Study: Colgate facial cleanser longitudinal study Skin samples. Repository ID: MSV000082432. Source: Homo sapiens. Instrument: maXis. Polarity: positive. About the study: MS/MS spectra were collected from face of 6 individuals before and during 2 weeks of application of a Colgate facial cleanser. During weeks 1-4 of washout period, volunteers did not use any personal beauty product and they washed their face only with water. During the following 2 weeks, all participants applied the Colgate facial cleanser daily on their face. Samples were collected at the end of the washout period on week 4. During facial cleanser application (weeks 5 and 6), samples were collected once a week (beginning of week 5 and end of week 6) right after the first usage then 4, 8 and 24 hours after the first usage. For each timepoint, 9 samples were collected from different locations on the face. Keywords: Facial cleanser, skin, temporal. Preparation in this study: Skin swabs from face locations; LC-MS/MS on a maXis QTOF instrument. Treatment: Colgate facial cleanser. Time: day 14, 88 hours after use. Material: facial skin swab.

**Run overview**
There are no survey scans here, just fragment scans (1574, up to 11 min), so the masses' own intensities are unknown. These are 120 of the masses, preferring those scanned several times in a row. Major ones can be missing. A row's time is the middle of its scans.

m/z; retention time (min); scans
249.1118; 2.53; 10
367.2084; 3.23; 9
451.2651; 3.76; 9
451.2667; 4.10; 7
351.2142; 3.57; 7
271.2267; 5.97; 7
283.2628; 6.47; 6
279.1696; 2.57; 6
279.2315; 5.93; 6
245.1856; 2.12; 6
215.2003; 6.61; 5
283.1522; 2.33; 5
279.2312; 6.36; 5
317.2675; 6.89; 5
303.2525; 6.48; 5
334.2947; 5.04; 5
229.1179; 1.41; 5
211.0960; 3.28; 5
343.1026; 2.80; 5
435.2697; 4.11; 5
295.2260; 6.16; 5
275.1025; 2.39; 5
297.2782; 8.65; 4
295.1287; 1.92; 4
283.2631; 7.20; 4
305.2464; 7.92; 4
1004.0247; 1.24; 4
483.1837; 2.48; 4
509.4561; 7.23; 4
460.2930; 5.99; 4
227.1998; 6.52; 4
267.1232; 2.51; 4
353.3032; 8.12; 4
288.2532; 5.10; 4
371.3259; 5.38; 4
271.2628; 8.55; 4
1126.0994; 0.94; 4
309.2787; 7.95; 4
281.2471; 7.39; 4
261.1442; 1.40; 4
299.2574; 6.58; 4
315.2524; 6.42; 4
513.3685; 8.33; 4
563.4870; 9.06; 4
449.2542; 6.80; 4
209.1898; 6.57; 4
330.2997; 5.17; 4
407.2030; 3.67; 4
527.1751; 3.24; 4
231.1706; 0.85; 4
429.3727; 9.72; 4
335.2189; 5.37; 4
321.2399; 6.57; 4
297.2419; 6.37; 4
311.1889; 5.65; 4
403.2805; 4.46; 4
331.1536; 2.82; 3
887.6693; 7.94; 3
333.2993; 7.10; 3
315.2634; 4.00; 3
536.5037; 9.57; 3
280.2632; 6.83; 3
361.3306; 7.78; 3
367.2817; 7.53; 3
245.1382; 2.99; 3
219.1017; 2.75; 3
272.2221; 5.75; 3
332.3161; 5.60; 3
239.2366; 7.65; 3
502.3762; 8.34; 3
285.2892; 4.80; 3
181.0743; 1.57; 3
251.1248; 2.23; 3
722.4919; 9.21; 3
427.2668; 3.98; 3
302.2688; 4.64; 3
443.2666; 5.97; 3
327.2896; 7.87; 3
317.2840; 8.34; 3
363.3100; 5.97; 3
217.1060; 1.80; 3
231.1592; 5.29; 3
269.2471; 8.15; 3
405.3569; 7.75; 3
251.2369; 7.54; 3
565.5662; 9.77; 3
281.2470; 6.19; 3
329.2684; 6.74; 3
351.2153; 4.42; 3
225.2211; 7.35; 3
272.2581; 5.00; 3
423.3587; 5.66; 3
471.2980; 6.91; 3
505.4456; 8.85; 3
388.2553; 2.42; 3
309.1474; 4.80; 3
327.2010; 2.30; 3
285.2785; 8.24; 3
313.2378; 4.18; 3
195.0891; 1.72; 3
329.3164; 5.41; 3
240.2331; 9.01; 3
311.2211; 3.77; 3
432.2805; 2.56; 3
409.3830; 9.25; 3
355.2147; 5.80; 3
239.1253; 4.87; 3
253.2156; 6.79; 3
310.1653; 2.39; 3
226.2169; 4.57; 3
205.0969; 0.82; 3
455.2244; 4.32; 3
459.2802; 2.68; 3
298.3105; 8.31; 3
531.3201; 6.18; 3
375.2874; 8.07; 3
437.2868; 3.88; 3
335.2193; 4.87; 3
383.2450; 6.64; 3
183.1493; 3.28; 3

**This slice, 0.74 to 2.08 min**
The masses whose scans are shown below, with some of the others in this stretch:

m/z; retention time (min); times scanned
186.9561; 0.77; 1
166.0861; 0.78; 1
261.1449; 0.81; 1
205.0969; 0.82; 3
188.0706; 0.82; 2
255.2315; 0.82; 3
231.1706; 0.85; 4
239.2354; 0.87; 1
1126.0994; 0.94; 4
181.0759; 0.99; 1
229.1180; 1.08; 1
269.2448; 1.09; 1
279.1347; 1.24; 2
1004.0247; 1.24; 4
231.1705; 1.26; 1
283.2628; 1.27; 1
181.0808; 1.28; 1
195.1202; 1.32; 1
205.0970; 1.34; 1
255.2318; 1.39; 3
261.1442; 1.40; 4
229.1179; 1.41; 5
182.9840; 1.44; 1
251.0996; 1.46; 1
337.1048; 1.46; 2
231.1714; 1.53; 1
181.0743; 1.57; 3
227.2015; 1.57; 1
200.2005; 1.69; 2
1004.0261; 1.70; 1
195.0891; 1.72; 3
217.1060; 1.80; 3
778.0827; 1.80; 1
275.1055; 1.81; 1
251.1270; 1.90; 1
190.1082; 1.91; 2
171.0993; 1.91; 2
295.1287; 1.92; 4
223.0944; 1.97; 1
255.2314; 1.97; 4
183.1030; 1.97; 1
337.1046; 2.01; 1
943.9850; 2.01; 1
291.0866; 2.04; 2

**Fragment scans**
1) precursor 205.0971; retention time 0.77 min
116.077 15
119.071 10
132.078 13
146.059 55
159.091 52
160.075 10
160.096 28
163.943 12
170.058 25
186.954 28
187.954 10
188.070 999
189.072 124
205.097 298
[M+H]+ of C11H12N2O2, probably Tryptophan, NC(Cc1c[nH]c2ccccc12)C(=O)O. Likely class: Indoles and derivatives.
Chance of each structure for C11H12N2O2 [M+H]+:
- Tryptophan, NC(Cc1c[nH]c2ccccc12)C(=O)O, p=0.78
- none of these, p=0.22
Annotated peaks:
- 205.097 C11H13N2O2+ precursor
- 188.070 C11H10NO2+
- 159.091 C10H11N2+ tryptophan immonium
- 146.059 C9H8NO+

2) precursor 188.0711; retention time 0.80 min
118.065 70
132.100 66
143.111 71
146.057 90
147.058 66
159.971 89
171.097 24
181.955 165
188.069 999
Comes out with scan 1, and together they fit one molecule, C11H12N2O2, as [M+H]+ there and [M+H-NH3]+ here. That would make the ion C11H10NO2+.

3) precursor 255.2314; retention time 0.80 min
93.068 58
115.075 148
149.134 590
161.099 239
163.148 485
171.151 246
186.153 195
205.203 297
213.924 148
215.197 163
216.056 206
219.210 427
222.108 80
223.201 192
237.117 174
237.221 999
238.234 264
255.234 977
Neutral losses: H2O to 237.221, 2 H2O to 219.210. No formula scored well. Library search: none.

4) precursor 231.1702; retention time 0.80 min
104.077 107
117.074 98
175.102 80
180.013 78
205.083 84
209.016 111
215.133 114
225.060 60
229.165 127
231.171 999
Best ion formula, uncertain: C11H23N2O3+. A better scan would help confirm this.

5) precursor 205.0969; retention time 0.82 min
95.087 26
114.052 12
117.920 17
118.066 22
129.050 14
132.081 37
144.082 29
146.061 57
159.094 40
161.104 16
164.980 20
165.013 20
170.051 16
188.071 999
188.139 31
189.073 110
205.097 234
Tryptophan, C11H12N2O2, [M+H]+, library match (level 2). SMILES NC(Cc1c[nH]c2ccccc12)C(=O)O. Belongs to Organoheterocyclic compounds > Indoles and derivatives.
Annotated peaks:
- 205.097 C11H13N2O2+ precursor
- 188.071 C11H10NO2+
- 146.061 C9H8NO+
- 132.081 C9H10N+
- 118.066 C8H8N+

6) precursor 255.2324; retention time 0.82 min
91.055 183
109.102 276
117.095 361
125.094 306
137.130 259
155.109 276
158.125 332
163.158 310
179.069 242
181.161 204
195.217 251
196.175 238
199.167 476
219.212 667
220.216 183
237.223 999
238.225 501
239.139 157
Ion C16H31O2+, likely [M+H]+ of C16H30O2; structure open. Some main peaks are unassigned, so the spectrum may be mixed.

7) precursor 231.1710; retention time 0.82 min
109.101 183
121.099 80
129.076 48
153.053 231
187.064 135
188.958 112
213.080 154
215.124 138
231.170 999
Best ion formula, uncertain: C11H23N2O3+. A better scan would help confirm this.

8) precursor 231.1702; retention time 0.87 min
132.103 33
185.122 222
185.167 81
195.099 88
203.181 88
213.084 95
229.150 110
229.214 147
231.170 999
The ion is C11H23N2O3+. A better scan would help confirm this.

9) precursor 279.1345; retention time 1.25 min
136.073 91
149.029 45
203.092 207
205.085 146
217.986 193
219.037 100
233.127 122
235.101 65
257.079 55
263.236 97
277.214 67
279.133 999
Best ion formula, uncertain: C14H19N2O4+. A better scan would help confirm this.

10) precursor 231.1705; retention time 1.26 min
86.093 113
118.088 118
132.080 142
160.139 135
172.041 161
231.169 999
The ion is C11H23N2O3+. A better scan would help confirm this.

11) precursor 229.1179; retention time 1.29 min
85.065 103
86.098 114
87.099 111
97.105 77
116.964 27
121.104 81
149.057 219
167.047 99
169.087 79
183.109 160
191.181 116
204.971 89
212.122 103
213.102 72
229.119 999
The ion is C10H17N2O4+. A better scan would help confirm this.

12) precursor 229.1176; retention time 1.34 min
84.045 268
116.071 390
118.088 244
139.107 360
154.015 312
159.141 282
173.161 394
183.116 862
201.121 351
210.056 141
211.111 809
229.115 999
By mass alone: 116.071 C5H10NO2+, 84.045 C4H6NO+. Commonly read as 84.045 (glutamate or glutamine fragment), though other structures fit. No formula scored well. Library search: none.

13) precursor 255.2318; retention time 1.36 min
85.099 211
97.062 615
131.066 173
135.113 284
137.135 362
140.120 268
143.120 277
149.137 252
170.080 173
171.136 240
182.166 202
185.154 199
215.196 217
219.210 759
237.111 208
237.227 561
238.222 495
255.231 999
Ion C16H31O2+, likely [M+H]+ of C16H30O2; structure open. Some main peaks are unassigned, so the spectrum may be mixed.

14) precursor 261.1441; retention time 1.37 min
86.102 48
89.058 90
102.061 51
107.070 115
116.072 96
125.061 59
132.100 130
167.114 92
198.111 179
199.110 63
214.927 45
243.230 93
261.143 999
The ion is C11H21N2O5+. A better scan would help confirm this.

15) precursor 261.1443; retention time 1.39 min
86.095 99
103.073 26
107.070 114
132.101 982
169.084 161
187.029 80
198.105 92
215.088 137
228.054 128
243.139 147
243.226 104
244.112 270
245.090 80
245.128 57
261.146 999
[M+H]+ of C11H20N2O5; a weak lead is gamma-Glutamylleucine, CC(C)CC(NC(=O)CCC(N)C(=O)O)C(=O)O or something close to it. Likely class: Carboxylic acids and derivatives.
Chance of each structure for C11H20N2O5 [M+H]+:
- gamma-Glutamylleucine, CC(C)CC(NC(=O)CCC(N)C(=O)O)C(=O)O, p=0.38
- gamma-Glu-Ile, CCC(C)C(NC(=O)CCC(N)C(=O)O)C(=O)O, p=0.11
- 2-[[(4S)-4-amino-4-carboxybutanoyl]amino]hexanoic acid, CCCCC(NC(=O)CCC(N)C(=O)O)C(=O)O, p=0.05
- none of these, p=0.46
Annotated peaks:
- 261.146 C11H21N2O5+ precursor
- 132.101 C6H14NO2+
- 107.070 C4H11O3+
- 86.095 C5H12N+

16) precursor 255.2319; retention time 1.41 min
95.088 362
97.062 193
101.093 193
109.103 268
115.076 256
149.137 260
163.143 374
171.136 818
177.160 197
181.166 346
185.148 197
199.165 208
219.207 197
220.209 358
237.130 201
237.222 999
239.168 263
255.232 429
Ion C16H31O2+, likely [M+H]+ of C16H30O2; structure open. Some main peaks are unassigned, so the spectrum may be mixed.

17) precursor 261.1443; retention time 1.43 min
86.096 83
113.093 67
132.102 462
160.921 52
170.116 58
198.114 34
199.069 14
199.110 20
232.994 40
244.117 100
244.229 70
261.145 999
[M+H]+ of C11H20N2O5; a weak lead is 2-[[(4S)-4-amino-4-carboxybutanoyl]amino]hexanoic acid, CCCCC(NC(=O)CCC(N)C(=O)O)C(=O)O or something close to it. Likely class: Carboxylic acids and derivatives.
Annotated peaks:
- 261.145 C11H21N2O5+ precursor
- 244.117 C11H18NO5+
- 198.114 C10H16NO3+
- 132.102 C6H14NO2+
- 86.096 C5H12N+

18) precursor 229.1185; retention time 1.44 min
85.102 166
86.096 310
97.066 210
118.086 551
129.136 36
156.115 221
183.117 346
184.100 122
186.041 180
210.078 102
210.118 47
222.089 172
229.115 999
By mass alone: 118.086 C5H12NO2+, 97.066 C6H9O+, 86.096 C5H12N+, 85.102 C6H13+. Commonly read as 86.096 (leucine or isoleucine immonium), though other structures fit. No formula scored well. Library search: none.

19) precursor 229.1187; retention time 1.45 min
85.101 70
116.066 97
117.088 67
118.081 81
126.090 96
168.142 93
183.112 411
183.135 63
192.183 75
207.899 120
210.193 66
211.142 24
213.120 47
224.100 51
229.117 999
The ion is C10H17N2O4+. A better scan would help confirm this.

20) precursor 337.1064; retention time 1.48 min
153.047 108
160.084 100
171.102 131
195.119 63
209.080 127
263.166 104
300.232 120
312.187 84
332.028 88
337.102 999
The ion is C18H18NaO5+. This ion alone may not settle the call.

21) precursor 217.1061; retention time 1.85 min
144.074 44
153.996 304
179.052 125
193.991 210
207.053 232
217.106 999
Best ion formula, uncertain: C10H17O5+. This ion alone may not settle the call.

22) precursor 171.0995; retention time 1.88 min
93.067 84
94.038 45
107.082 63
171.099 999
Best ion formula, uncertain: C7H16NaO3+.
Chance of each structure for C7H16O3 [M+Na]+:
- 2-hydroperoxyheptan-1-ol, CCCCCC(CO)OO, p=0.28
- none of these, p=0.72

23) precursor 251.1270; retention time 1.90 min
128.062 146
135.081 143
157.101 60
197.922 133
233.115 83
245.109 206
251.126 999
Best ion formula, uncertain: C14H19O4+.

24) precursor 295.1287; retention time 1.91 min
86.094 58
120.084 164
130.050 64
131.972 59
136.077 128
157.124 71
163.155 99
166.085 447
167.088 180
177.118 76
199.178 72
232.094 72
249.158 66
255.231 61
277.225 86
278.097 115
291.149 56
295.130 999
[M+H]+ of C14H18N2O5; best candidate, uncertain: Glutamylphenylalanine, NC(CCC(=O)NC(Cc1ccccc1)C(=O)O)C(=O)O.

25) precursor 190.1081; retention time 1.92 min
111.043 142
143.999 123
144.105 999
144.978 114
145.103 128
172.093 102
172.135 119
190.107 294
Best ion formula, uncertain: C8H16NO4+. A better scan would help confirm this.

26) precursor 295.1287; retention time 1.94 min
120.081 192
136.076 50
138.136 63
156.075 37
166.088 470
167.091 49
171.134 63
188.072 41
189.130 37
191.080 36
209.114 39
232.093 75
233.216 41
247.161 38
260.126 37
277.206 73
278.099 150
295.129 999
The ion is C14H19N2O5+.

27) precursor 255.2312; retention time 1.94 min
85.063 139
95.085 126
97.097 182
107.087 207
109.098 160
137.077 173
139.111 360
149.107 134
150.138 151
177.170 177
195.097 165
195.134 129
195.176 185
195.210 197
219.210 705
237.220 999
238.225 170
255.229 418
Ion C16H31O2+, likely [M+H]+ of C16H30O2; structure open.

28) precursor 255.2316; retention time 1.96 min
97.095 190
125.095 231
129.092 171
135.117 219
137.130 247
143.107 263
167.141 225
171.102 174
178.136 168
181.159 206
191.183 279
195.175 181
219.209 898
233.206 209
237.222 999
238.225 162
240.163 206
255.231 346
Ion C16H31O2+, likely [M+H]+ of C16H30O2; structure open.
Chance of each structure for C16H30O2 [M+H]+:
- 5-Dodecyldihydro-2(3H)-furanone, CCCCCCCCCCCCC1CCC(=O)O1, p=0.14
- 11-hexyl-oxacycloundecan-2-one, CCCCCCC1CCCCCCCCC(=O)O1, p=0.03
- 9-octyloxonan-2-one, CCCCCCCCC1CCCCCCC(=O)O1, p=0.03
- none of these, p=0.80
Annotated peaks:
- 255.231 C16H31O2+ precursor
- 237.222 C16H29O+
- 219.209 C16H27+
- 195.175 C13H23O+
- 181.159 C12H21O+
- 143.107 C8H15O2+
- 135.117 C10H15+
- 129.092 C7H13O2+
- 125.095 C8H13O+

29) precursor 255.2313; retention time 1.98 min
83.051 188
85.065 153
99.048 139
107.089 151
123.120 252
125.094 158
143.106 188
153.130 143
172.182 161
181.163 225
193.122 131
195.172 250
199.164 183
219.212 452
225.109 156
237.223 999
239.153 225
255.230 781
Ion C16H31O2+, likely [M+H]+ of C16H30O2; structure open.

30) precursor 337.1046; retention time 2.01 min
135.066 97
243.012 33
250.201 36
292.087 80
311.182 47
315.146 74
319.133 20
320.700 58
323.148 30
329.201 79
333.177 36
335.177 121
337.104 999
Best ion formula, uncertain: C18H18NaO5+. This ion alone may not settle the call.

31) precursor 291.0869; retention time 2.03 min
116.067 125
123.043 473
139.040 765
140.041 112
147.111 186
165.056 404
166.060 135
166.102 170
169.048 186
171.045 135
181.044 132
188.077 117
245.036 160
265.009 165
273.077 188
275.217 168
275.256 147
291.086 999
Ion C15H15O6+, likely [M+H]+ of C15H14O6; structure open.

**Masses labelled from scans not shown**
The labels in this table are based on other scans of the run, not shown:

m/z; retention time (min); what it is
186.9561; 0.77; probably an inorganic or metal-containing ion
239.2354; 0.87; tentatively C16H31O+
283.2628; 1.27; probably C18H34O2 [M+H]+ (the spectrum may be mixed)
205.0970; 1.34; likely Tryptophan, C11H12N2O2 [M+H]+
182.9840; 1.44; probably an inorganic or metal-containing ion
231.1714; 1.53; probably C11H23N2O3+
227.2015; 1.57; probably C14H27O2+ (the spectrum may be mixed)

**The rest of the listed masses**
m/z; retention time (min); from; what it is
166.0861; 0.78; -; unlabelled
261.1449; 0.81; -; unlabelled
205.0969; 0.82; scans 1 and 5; likely Tryptophan, C11H12N2O2 [M+H]+
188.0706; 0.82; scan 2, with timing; probably [M+H-NH3]+ of the molecule that gives 205.0969 (likely Tryptophan)
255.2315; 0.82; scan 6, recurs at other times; probably C16H30O2 [M+H]+ (the spectrum may be mixed) (perhaps background, or a peak's tail)
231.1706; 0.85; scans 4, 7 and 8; tentatively C11H23N2O3+
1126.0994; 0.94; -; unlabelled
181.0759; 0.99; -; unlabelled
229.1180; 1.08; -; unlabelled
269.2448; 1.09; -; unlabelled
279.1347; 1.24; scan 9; tentatively C14H19N2O4+
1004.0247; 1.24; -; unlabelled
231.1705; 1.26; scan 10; probably C11H23N2O3+
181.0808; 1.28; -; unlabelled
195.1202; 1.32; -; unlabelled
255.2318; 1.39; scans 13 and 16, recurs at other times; probably C16H30O2 [M+H]+ (the spectrum may be mixed) (perhaps background, or a peak's tail)
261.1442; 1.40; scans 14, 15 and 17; tentatively gamma-Glutamylleucine or an isomer, C11H20N2O5 [M+H]+
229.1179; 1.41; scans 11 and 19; probably C10H17N2O4+
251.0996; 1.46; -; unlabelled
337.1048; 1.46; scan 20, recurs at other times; probably C18H18NaO5+ (perhaps background, or a peak's tail)
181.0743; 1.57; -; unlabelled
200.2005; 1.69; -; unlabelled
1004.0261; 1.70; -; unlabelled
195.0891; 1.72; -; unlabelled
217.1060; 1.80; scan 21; tentatively C10H17O5+
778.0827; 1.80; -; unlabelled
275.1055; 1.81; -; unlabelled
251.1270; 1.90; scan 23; tentatively C14H19O4+
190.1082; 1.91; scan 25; tentatively C8H16NO4+
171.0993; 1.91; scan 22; tentatively C7H16NaO3+
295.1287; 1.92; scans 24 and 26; tentatively Glutamylphenylalanine, C14H18N2O5 [M+H]+
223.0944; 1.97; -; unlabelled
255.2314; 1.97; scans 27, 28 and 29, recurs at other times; probably C16H30O2 [M+H]+ (perhaps background, or a peak's tail)
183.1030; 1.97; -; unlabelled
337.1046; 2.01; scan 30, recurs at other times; tentatively C18H18NaO5+ (perhaps background, or a peak's tail)
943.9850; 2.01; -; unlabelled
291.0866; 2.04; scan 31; probably C15H14O6 [M+H]+

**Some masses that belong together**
- At 0.82 min, 2 masses probably come from one molecule, likely Tryptophan (C11H12N2O2): 205.0969 [M+H]+ and 188.0706 [M+H-NH3]+.